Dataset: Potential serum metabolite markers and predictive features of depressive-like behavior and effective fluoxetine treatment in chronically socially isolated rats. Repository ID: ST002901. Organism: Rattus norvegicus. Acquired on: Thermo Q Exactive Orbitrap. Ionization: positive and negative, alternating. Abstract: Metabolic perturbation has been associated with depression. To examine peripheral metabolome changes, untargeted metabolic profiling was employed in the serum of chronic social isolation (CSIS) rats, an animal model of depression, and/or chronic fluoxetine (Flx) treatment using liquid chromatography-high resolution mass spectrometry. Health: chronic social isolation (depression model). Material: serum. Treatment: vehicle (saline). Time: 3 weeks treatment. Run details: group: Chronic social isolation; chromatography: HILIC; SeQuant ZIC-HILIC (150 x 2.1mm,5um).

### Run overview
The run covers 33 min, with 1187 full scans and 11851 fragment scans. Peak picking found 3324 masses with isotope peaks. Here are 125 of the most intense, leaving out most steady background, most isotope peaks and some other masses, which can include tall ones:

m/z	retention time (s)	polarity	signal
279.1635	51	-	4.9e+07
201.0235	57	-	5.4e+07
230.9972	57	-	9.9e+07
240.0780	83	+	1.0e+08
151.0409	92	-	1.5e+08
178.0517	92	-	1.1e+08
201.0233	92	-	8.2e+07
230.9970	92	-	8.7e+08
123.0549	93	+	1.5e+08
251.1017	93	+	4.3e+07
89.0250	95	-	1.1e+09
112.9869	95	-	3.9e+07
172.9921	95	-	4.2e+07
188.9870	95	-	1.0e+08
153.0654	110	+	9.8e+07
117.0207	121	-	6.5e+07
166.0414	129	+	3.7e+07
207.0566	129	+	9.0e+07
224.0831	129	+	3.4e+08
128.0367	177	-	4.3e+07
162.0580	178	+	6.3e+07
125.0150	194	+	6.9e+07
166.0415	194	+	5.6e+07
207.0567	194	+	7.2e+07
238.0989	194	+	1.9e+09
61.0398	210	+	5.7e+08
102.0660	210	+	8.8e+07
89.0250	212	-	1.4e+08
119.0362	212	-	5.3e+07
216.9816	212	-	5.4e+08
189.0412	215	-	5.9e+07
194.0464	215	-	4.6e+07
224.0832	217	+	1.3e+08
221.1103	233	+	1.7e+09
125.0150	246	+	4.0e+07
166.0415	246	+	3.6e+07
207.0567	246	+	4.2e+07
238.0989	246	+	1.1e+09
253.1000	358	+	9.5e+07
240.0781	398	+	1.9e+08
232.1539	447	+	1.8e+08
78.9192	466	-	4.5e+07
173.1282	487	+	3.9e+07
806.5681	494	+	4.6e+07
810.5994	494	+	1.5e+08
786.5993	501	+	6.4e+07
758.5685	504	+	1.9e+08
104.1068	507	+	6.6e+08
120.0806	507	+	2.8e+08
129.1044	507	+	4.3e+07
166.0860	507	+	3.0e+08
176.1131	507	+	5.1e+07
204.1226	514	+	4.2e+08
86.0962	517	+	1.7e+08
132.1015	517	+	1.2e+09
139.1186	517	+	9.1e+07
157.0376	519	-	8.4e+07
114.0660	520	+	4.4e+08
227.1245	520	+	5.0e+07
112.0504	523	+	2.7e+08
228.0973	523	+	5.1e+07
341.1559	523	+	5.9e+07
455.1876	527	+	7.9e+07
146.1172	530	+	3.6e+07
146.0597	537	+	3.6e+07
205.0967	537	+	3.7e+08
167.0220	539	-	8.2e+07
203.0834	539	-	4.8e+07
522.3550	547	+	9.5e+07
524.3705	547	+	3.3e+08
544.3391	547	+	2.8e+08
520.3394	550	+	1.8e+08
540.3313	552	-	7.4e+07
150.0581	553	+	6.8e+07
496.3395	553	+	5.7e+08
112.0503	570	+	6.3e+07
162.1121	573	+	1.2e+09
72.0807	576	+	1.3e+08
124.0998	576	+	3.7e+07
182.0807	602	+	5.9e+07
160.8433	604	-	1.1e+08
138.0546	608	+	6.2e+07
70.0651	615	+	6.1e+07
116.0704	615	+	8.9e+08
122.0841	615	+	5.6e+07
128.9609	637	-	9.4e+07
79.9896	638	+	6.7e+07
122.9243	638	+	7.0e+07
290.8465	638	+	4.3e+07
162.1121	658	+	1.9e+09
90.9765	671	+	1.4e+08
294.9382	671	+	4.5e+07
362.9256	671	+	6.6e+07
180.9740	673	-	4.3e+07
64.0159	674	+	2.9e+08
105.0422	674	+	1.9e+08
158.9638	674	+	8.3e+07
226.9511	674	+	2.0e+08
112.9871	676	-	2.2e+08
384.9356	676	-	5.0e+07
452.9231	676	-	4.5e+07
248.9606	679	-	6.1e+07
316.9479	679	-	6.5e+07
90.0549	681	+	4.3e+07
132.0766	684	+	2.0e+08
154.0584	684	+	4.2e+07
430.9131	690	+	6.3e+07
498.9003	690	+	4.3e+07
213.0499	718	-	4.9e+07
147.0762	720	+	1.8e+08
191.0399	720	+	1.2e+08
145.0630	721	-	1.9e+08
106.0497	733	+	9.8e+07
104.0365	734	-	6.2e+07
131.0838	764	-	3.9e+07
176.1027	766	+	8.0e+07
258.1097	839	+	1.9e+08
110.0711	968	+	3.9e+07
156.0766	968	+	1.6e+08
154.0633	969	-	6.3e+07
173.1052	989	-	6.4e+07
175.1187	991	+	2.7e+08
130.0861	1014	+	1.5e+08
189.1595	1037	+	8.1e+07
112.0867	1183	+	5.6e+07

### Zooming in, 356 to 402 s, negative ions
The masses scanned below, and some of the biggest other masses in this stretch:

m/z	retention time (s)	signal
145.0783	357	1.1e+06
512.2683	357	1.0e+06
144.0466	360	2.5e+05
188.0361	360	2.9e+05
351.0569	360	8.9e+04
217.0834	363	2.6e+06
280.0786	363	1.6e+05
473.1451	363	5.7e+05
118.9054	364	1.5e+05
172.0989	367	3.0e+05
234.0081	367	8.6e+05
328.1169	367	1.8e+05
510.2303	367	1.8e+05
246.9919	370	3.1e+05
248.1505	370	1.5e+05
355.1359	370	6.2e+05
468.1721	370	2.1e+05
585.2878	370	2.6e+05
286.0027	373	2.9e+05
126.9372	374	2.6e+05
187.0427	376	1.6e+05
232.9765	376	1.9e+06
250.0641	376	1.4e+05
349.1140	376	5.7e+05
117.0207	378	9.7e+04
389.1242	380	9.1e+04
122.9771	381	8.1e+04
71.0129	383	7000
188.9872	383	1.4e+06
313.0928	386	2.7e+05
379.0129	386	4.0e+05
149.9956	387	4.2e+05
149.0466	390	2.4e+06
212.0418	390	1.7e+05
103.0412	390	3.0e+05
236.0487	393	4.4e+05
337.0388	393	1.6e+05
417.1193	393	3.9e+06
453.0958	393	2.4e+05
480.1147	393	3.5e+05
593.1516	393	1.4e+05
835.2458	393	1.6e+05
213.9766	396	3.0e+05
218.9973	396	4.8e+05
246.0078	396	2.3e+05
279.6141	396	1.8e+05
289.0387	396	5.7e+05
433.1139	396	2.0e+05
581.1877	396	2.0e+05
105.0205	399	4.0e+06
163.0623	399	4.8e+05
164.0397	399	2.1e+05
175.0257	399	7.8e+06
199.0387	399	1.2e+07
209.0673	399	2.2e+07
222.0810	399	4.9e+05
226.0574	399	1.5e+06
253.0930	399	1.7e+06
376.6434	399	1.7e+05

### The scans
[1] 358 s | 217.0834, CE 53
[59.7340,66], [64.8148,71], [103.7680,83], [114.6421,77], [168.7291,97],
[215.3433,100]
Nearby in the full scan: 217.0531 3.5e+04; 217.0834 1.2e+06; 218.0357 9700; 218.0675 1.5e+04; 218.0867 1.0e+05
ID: Best ion formula, uncertain: C8H13N2O5-. A better scan would help confirm this. Much of the strong signal is not assigned to this ion.

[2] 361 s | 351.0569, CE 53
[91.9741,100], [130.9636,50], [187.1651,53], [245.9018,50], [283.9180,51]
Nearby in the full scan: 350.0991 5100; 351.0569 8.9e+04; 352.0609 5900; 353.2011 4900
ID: Likely inorganic or metal-containing ion.

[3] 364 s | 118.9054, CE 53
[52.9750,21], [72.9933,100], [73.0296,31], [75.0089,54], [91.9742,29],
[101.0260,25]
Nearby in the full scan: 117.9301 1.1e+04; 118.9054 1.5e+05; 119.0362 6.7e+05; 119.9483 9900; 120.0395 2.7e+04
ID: No confident match or formula. The spectrum may be mixed.

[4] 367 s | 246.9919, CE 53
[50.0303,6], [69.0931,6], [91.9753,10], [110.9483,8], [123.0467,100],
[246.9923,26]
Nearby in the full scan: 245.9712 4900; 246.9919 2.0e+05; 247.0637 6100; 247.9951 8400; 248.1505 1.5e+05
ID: Ion formula C8H7O7S-; adduct and structure open. A better scan would help confirm this. Much of the strong signal is not assigned to this ion.

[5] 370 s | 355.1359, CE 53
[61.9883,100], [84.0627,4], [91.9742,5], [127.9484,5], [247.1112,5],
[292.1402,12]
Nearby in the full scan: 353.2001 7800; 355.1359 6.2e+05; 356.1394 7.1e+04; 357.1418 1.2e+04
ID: Tentative formulas, best first: C12H23N2O10- 0.12.

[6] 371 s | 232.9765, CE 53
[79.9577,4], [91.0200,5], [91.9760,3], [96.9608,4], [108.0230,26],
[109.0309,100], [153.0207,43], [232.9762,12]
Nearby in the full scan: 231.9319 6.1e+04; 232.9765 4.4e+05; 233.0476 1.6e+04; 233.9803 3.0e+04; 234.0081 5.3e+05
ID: Ion formula C7H5O7S-; adduct and structure open.

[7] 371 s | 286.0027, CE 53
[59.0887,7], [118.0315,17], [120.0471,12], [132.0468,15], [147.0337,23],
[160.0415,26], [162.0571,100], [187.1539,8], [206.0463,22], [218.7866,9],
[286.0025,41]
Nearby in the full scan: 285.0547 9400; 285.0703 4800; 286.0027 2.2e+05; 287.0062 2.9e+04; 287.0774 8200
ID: Likely formula C10H9NO7S ([M-H]-, ion C10H8NO7S-).
Peak assignments: m/z 286.0025 precursor | m/z 206.0463 C10H8NO4- | m/z 162.0571 C9H8NO2- | m/z 160.0415 C9H6NO2- | m/z 147.0337 C8H5NO2-• | m/z 132.0468 C8H6NO-
Structure candidates for C10H9NO7S [M-H]-, most likely first: O=C(O)CC1C(=O)Nc2ccc(OS(=O)(=O)O)cc21 (in silico), p=0.14 | something else, p=0.86

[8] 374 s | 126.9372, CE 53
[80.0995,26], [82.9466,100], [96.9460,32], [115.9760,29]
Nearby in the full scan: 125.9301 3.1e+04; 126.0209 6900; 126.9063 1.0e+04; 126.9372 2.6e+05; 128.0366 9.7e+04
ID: Likely inorganic or metal-containing ion.

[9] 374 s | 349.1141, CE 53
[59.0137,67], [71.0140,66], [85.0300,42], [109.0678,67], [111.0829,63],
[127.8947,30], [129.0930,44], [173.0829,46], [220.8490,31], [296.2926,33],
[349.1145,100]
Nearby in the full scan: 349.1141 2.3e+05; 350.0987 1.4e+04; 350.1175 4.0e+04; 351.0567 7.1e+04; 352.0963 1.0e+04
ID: Best ion formula, uncertain: C14H21O10-.
Peak assignments: m/z 349.1145 precursor | m/z 173.0829 C8H13O4- | m/z 129.0930 C7H13O2- | m/z 85.0300 C4H5O2- | m/z 71.0140 C3H3O2- | m/z 59.0137 C2H3O2-
Structure candidates for C14H22O10 [M-H]-, most likely first: O=C(O)CCCCCCC(=O)OC1OC(C(=O)O)C(O)C(O)C1O (in silico), p=0.13 | something else, p=0.87

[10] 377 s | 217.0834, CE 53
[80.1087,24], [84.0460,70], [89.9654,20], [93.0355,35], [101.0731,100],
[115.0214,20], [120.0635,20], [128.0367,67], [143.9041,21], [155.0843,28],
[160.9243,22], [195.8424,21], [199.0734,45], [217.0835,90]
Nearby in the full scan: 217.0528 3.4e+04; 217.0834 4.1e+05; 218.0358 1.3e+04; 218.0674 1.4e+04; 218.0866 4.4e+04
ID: [M-H]- of C8H14N2O5; best candidate, uncertain: N-lactoylglutamine, CC(O)C(=O)NC(CCC(N)=O)C(=O)O. Class: Carboxylic acids and derivatives. A better scan would help confirm this.
Peak assignments: m/z 217.0835 precursor | m/z 199.0734 C8H11N2O4- | m/z 128.0367 C5H6NO3- | m/z 101.0731 C4H9N2O- | m/z 93.0355 C6H5O- | m/z 84.0460 C4H6NO-
Structure candidates for C8H14N2O5 [M-H]-, most likely first: N-lactoylglutamine, CC(O)C(=O)NC(CCC(N)=O)C(=O)O, p=0.58 | something else, p=0.42

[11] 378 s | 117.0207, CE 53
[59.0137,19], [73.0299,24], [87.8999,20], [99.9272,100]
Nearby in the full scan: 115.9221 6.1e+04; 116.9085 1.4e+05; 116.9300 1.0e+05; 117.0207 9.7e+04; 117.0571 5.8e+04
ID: Likely inorganic or metal-containing ion. The spectrum may be mixed.

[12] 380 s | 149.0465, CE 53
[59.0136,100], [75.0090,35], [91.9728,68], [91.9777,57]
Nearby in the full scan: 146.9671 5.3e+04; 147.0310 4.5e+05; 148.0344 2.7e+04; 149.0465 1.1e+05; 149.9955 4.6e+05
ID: Best ion formula, uncertain: C6H5N4O-. Much of the strong signal is not assigned to this ion.

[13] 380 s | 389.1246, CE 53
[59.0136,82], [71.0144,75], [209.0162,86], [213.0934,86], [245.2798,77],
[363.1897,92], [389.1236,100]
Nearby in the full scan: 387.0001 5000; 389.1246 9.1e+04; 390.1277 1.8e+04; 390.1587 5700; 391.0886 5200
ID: Best ion formula, uncertain: C20H21O8-. A better scan would help confirm this.

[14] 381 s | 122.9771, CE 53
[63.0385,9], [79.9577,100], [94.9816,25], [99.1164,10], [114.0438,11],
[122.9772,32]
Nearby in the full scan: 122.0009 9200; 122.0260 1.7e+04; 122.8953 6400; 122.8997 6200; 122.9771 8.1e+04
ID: Likely inorganic or metal-containing ion.

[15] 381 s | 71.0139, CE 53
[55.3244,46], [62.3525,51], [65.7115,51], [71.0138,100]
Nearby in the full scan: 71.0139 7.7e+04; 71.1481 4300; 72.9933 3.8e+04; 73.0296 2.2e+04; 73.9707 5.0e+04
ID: Best ion formula, uncertain: C3H3O2-. Possibly formed in the source. Much of the strong signal is not assigned to this ion.

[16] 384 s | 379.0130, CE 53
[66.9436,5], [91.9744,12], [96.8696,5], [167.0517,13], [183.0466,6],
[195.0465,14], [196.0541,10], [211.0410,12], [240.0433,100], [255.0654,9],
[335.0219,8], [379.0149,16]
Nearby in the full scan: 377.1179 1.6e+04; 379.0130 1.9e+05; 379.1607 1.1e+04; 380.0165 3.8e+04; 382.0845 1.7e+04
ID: Likely formula C16H12O9S ([M-H]-, ion C16H11O9S-).
Peak assignments: m/z 379.0149 precursor | m/z 240.0433 C14H8O4-• | m/z 211.0410 C13H7O3- | m/z 195.0465 C13H7O2- | m/z 183.0466 C12H7O2- | m/z 167.0517 C12H7O-

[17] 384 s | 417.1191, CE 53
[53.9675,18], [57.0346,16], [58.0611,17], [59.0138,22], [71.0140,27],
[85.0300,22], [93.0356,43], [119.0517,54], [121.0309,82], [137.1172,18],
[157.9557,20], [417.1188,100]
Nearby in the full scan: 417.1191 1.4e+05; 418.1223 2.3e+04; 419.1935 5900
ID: Likely formula C21H22O9 ([M-H]-, ion C21H21O9-).
Peak assignments: m/z 417.1188 precursor | m/z 121.0309 C7H5O2- | m/z 93.0356 C6H5O- | m/z 85.0300 C4H5O2- | m/z 71.0140 C3H3O2- | m/z 59.0138 C2H3O2- | m/z 57.0346 C3H5O-

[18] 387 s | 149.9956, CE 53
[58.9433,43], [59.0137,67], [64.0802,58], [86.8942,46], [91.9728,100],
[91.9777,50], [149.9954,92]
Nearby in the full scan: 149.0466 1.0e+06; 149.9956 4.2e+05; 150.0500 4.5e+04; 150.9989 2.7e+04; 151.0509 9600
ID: Likely inorganic or metal-containing ion.

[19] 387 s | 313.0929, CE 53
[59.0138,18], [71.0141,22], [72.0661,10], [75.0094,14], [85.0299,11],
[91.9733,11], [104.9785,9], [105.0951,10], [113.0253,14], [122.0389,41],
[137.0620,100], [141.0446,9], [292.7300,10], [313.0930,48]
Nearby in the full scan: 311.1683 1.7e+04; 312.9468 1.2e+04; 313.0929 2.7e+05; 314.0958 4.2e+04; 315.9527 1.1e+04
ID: Likely formula C14H18O8 ([M-H]-, ion C14H17O8-).
Peak assignments: m/z 313.0930 precursor | m/z 137.0620 C8H9O2- | m/z 113.0253 C5H5O3- | m/z 85.0299 C4H5O2- | m/z 75.0094 C2H3O3- | m/z 71.0141 C3H3O2- | m/z 59.0138 C2H3O2-

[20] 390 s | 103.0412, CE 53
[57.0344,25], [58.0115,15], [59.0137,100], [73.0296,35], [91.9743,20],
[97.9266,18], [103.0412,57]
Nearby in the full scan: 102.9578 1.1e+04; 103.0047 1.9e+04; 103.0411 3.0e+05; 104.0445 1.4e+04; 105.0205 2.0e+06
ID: Unknown.

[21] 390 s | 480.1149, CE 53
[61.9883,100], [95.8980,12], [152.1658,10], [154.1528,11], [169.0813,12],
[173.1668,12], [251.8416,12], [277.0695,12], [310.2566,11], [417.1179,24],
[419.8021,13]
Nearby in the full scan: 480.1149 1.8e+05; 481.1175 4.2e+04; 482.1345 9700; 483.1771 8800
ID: Comes out with scan 17, and the two masses fit one molecule, C21H22O9, as [M-H]- there and [M+NO3]- here. Going by this scan only: Tentative formulas, best first: C25H23ClN3O3S- 0.08.

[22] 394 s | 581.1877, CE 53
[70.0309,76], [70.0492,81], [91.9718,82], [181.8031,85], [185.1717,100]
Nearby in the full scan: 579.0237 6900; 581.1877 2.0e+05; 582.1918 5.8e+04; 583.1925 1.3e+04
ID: Best ion formula, uncertain: C27H33O14-. A better scan would help confirm this. Much of the strong signal is not assigned to this ion.

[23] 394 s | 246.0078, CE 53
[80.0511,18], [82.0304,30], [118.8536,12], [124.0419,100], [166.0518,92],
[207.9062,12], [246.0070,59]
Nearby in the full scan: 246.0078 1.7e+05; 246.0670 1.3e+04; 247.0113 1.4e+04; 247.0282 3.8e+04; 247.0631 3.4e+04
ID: Mass differences fit SO3 to 166.0518.

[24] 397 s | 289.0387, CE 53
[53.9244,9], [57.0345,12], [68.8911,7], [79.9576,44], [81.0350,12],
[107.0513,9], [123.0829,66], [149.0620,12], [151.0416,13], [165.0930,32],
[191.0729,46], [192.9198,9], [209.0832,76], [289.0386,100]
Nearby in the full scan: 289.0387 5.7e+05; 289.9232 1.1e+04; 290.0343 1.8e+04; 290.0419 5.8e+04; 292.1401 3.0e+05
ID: Likely formula C11H14O7S ([M-H]-, ion C11H13O7S-).
Peak assignments: m/z 289.0386 precursor | m/z 209.0832 C11H13O4- | m/z 191.0729 C11H11O3- | m/z 165.0930 C10H13O2- | m/z 149.0620 C9H9O2- | m/z 123.0829 C8H11O- | m/z 107.0513 C7H7O- | m/z 81.0350 C5H5O- | m/z 57.0345 C3H5O-

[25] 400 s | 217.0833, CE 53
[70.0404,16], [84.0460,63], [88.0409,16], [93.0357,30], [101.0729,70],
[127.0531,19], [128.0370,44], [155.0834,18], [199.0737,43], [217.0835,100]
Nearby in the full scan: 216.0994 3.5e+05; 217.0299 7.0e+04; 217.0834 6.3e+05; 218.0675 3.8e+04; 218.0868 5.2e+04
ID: Best ion formula, uncertain: C8H13N2O5-. Class: Carboxylic acids and derivatives.
Peak assignments: m/z 217.0835 precursor | m/z 199.0737 C8H11N2O4- | m/z 155.0834 C7H11N2O2- | m/z 101.0729 C4H9N2O- | m/z 93.0357 C6H5O- | m/z 88.0409 C3H6NO2- | m/z 84.0460 C4H6NO-
Structure candidates for C8H14N2O5 [M-H]-, most likely first: N-lactoylglutamine, CC(O)C(=O)NC(CCC(N)=O)C(=O)O, p=0.07 | Alanine glutamate, CC(N)C(=O)NC(CCC(=O)O)C(=O)O, p=0.05 | something else, p=0.88

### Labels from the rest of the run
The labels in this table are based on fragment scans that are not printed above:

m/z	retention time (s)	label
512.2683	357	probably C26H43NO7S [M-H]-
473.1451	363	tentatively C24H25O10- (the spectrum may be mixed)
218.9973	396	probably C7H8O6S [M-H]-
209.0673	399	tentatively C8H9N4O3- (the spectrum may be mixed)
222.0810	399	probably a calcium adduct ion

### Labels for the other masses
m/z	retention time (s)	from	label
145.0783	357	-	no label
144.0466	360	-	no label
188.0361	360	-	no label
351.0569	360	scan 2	probably an inorganic or metal-containing ion
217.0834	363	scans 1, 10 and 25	tentatively N-lactoylglutamine, C8H14N2O5 [M-H]-
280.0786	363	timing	probably [M+NO3]- of the molecule that gives 217.0834 (tentatively N-lactoylglutamine)
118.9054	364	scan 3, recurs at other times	no label (perhaps background, or a peak's tail)
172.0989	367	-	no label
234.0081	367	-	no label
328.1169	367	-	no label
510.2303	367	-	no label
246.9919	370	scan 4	probably C8H7O7S- (the spectrum may be mixed)
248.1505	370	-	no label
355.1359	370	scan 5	no label
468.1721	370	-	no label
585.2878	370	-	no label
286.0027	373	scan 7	probably C10H9NO7S [M-H]-
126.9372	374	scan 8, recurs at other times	probably an inorganic or metal-containing ion (perhaps background, or a peak's tail)
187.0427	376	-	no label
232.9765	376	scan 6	probably C7H5O7S-
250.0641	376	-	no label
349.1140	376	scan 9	tentatively C14H21O10-
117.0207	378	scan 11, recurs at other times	probably an inorganic or metal-containing ion (perhaps background, or a peak's tail)
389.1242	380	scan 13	tentatively C20H21O8-
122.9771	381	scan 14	probably an inorganic or metal-containing ion
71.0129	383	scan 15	tentatively C3H3O2- (the spectrum may be mixed)
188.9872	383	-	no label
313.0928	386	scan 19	probably C14H18O8 [M-H]-
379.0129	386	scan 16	probably C16H12O9S [M-H]-
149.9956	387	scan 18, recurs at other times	probably an inorganic or metal-containing ion (perhaps background, or a peak's tail)
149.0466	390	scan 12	tentatively C6H5N4O- (the spectrum may be mixed)
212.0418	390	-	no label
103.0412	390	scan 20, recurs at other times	no label (perhaps background, or a peak's tail)
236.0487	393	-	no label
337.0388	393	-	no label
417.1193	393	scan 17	probably C21H22O9 [M-H]-
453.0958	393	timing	probably [M+Cl]- of the molecule that gives 417.1193 (C21H22O9)
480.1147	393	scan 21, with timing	probably [M+NO3]- of the molecule that gives 417.1193 (C21H22O9)
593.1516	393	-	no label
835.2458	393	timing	probably [2M-H]- of the molecule that gives 417.1193 (C21H22O9)
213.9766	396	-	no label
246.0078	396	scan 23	no label
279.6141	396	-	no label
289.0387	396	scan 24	probably C11H14O7S [M-H]-
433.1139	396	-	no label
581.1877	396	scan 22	tentatively C27H33O14- (the spectrum may be mixed)
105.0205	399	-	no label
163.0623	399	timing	probably [M-H]- of the molecule that gives 209.0673 (tentatively C7H8N4O)
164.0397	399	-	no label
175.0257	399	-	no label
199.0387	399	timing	probably [M+Cl]- of the molecule that gives 209.0673 (tentatively C7H8N4O)
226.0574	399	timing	probably [M+NO3]- of the molecule that gives 209.0673 (tentatively C7H8N4O)
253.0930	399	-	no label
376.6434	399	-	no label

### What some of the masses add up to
- At 363 s, 2 masses probably come from one molecule, tentatively N-lactoylglutamine (C8H14N2O5): 217.0834 [M-H]- and 280.0786 [M+NO3]-.
- At 393 s, 4 masses probably come from one molecule, C21H22O9: 417.1193 [M-H]-, 453.0958 [M+Cl]-, 480.1147 [M+NO3]- and 835.2458 [2M-H]-.
- At 399 s, 4 masses probably come from one molecule, C7H8N4O: 209.0673 [M+HCOO]-, 163.0623 [M-H]-, 199.0387 [M+Cl]- and 226.0574 [M+NO3]-.